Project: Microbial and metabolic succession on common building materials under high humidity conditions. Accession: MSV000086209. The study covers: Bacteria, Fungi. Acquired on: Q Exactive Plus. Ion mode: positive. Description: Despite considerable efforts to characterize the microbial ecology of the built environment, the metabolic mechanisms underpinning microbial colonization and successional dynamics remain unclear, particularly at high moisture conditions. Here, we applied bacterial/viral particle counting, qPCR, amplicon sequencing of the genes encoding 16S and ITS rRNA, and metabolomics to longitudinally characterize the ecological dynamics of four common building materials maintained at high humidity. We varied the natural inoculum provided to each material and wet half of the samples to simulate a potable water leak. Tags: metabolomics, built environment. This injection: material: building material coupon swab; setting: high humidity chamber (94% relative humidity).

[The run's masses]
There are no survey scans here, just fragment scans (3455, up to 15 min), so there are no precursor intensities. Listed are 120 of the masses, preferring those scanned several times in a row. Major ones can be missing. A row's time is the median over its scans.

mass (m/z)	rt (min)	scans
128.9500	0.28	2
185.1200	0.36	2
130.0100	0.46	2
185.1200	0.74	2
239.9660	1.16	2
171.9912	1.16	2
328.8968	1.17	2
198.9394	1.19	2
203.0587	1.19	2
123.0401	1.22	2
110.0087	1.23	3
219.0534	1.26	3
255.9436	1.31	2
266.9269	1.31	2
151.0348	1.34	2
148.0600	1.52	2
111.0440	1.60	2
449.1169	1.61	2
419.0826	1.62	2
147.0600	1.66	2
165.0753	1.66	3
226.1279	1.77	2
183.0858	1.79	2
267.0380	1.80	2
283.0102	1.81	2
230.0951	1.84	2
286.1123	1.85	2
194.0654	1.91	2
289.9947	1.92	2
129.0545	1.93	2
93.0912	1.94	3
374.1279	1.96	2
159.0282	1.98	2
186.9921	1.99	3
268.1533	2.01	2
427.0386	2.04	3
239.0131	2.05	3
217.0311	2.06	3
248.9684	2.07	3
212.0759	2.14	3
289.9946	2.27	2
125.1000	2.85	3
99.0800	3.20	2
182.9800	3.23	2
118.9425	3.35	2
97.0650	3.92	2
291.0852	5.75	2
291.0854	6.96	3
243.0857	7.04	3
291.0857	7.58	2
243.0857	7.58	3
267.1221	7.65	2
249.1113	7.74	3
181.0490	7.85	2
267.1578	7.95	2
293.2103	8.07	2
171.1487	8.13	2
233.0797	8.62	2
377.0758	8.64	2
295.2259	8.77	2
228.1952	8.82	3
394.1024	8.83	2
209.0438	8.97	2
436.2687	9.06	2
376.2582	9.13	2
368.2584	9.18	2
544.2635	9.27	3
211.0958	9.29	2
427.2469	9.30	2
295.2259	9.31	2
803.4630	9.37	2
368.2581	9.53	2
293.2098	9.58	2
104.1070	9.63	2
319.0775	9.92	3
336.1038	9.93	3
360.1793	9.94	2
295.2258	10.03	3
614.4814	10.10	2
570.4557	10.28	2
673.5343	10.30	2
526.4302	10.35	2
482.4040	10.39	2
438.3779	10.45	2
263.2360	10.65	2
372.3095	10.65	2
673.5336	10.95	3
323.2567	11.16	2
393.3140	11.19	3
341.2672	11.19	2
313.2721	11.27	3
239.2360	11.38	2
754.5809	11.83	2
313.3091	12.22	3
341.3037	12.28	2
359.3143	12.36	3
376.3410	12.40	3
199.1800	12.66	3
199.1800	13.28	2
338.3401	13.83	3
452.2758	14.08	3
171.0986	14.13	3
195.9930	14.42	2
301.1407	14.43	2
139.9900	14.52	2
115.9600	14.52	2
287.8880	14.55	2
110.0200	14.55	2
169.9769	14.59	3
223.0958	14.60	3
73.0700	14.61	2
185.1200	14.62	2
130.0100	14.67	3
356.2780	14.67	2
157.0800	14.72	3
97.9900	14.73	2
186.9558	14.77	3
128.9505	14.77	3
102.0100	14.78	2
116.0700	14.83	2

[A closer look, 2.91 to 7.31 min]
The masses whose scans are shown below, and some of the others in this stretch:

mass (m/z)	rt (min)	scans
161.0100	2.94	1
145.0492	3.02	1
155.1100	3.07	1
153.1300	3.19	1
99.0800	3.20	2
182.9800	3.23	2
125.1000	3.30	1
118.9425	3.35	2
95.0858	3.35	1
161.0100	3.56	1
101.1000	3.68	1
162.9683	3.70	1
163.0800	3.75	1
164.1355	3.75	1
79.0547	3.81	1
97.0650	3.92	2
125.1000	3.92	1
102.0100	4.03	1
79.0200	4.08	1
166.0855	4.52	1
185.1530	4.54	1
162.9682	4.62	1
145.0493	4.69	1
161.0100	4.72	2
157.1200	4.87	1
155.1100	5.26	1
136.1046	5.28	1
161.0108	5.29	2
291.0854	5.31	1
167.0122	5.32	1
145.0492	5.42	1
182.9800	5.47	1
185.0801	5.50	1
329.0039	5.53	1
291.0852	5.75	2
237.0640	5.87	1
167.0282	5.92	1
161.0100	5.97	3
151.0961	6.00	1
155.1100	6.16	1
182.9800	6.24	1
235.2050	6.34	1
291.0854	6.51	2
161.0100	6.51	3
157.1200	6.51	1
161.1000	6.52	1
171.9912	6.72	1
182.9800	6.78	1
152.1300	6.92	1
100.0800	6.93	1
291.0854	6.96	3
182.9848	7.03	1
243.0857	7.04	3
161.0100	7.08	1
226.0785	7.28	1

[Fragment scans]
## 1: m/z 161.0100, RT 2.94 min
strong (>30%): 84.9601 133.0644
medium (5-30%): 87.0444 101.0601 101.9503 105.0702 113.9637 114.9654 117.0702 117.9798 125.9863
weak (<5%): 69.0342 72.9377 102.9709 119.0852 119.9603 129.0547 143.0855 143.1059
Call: Likely inorganic or metal-containing ion.

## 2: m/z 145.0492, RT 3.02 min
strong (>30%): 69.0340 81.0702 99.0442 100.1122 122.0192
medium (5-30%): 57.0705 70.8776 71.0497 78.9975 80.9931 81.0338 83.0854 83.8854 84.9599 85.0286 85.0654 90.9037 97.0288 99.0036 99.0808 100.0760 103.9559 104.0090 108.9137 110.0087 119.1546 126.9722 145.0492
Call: Ion formula C6H9O4+; adduct and structure open. Some main peaks are unassigned, so the spectrum may be mixed.

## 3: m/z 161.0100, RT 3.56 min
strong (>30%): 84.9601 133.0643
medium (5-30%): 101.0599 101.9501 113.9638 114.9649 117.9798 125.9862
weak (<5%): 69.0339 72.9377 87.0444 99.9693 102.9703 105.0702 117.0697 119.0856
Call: Likely inorganic or metal-containing ion.

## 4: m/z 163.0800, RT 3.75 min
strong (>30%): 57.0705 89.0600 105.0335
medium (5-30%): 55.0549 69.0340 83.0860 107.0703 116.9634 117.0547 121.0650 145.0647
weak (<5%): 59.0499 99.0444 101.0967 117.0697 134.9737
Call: Small ions: 89.0600 C4H9O2+, 83.0860 C6H11+, 57.0705 C4H9+. Commonly read as 89.0600 (polyethylene glycol unit), though other structures fit.

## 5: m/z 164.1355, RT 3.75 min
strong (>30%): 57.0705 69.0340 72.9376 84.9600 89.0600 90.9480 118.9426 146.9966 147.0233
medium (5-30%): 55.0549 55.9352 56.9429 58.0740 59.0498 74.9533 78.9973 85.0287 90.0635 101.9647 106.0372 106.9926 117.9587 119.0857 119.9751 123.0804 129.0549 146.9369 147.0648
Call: Unassigned.

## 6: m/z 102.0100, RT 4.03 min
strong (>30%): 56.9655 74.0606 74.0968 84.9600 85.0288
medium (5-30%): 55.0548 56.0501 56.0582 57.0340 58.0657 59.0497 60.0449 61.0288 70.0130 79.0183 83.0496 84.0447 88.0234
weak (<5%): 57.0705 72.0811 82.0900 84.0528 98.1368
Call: Small ions: 79.0183 C5H3O+.

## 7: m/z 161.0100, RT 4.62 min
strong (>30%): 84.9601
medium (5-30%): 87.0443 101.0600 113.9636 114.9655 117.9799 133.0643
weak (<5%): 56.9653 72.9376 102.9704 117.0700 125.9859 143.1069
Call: Likely inorganic or metal-containing ion.

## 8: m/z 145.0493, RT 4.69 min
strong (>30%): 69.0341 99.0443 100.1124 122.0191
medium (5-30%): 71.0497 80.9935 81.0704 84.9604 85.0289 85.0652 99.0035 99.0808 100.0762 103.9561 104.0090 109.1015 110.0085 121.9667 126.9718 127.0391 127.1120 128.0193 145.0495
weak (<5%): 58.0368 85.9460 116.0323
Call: Ion formula C6H9O4+; adduct and structure open.

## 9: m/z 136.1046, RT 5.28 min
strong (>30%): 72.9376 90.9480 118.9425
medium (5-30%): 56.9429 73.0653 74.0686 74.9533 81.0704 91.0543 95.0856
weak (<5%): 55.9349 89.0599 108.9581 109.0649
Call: Ion formula C6H15O3+; adduct and structure open. What was isolated is the M+1 isotope of that ion.

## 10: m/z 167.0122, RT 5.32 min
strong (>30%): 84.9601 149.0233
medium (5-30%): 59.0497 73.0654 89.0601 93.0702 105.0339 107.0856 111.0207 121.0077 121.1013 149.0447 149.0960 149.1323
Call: Small ions: 59.0497 C3H7O+.

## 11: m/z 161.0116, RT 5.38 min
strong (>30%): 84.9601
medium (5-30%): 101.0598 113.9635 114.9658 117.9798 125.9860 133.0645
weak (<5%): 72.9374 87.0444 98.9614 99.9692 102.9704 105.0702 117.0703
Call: Likely inorganic or metal-containing ion.

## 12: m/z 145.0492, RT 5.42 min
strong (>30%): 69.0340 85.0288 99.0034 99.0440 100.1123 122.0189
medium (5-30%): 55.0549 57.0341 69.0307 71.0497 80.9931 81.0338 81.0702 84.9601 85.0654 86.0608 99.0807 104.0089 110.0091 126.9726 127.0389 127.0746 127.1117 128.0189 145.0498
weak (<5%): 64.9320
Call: Ion formula C6H9O4+; adduct and structure open. Some main peaks are unassigned, so the spectrum may be mixed.

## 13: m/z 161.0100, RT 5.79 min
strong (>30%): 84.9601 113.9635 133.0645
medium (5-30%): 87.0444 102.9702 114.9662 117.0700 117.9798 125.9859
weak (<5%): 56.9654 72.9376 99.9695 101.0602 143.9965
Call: Likely inorganic or metal-containing ion.

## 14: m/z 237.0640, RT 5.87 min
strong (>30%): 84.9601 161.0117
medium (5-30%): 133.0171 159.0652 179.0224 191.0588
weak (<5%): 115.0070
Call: Likely calcium adduct ion: CaC7H17O6+.

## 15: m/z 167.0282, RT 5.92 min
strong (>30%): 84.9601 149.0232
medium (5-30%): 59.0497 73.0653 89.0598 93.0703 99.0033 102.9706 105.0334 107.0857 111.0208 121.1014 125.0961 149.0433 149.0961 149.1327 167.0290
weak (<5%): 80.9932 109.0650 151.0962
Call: No confident match or formula.

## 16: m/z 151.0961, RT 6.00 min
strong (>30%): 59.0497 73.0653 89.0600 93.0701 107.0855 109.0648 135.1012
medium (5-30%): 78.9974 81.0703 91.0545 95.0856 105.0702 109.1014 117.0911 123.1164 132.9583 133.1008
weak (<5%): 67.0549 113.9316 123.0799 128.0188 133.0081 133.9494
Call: Likely formula C6H14O4 ([M+H]+, ion C6H15O4+).

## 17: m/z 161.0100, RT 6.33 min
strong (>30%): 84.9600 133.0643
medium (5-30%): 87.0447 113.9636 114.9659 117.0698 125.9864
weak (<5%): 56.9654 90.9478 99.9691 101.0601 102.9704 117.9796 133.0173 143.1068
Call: Likely inorganic or metal-containing ion.

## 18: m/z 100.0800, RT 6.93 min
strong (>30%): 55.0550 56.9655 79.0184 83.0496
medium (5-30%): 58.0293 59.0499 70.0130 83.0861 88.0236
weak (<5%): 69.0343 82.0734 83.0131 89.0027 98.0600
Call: No annotation.

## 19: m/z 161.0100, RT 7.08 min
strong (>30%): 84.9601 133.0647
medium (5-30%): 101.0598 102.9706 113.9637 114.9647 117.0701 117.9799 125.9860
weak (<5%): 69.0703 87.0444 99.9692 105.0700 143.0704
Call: Likely inorganic or metal-containing ion.

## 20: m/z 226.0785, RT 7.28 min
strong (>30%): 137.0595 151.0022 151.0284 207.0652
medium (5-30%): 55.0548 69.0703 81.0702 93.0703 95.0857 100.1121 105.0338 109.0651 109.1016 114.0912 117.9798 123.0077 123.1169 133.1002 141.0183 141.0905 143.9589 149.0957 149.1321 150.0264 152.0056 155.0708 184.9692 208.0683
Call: Small ions: 149.0957 C10H13O+.

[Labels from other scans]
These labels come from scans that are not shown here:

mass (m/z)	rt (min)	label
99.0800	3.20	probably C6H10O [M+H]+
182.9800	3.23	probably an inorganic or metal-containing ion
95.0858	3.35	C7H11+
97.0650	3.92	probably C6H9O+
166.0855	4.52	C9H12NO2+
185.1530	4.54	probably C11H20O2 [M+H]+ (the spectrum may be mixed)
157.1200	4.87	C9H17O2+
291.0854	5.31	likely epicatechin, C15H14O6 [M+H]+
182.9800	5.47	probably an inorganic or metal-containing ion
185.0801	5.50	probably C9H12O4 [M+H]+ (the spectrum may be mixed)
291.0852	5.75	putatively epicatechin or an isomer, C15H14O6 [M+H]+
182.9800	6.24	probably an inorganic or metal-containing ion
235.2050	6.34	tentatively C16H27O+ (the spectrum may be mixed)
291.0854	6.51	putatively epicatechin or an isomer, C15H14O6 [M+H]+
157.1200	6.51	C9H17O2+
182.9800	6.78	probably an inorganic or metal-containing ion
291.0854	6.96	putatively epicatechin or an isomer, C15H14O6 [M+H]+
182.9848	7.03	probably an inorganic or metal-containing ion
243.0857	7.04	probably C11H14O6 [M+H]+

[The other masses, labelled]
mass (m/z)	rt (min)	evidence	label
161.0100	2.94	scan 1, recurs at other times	probably an inorganic or metal-containing ion (perhaps background, or a peak's tail)
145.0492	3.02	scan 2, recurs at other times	probably C6H9O4+ (the spectrum may be mixed) (perhaps background, or a peak's tail)
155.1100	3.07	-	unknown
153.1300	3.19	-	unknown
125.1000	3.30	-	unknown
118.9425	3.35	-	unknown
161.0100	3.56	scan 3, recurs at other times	probably an inorganic or metal-containing ion (perhaps background, or a peak's tail)
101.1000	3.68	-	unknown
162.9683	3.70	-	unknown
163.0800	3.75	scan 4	unknown
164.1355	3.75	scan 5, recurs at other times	unknown (perhaps background, or a peak's tail)
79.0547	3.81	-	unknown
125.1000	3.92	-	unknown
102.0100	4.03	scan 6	unknown
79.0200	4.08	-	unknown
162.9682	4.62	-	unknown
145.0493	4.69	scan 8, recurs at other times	probably C6H9O4+ (perhaps background, or a peak's tail)
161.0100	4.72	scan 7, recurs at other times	probably an inorganic or metal-containing ion (perhaps background, or a peak's tail)
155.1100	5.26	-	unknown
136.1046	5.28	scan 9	perhaps an isotope peak of C6H15O3+
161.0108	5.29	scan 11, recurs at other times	probably an inorganic or metal-containing ion (perhaps background, or a peak's tail)
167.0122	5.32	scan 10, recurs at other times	unknown (perhaps background, or a peak's tail)
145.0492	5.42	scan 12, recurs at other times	probably C6H9O4+ (the spectrum may be mixed) (perhaps background, or a peak's tail)
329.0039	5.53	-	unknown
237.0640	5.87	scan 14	probably a calcium adduct ion
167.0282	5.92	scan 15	unknown
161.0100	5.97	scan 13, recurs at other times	probably an inorganic or metal-containing ion (perhaps background, or a peak's tail)
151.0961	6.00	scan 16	probably C6H14O4 [M+H]+
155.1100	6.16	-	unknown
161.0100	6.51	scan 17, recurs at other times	probably an inorganic or metal-containing ion (perhaps background, or a peak's tail)
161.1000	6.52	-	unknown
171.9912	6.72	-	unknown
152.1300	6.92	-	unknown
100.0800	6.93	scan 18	unknown
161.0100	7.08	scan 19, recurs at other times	probably an inorganic or metal-containing ion (perhaps background, or a peak's tail)
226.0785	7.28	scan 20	unknown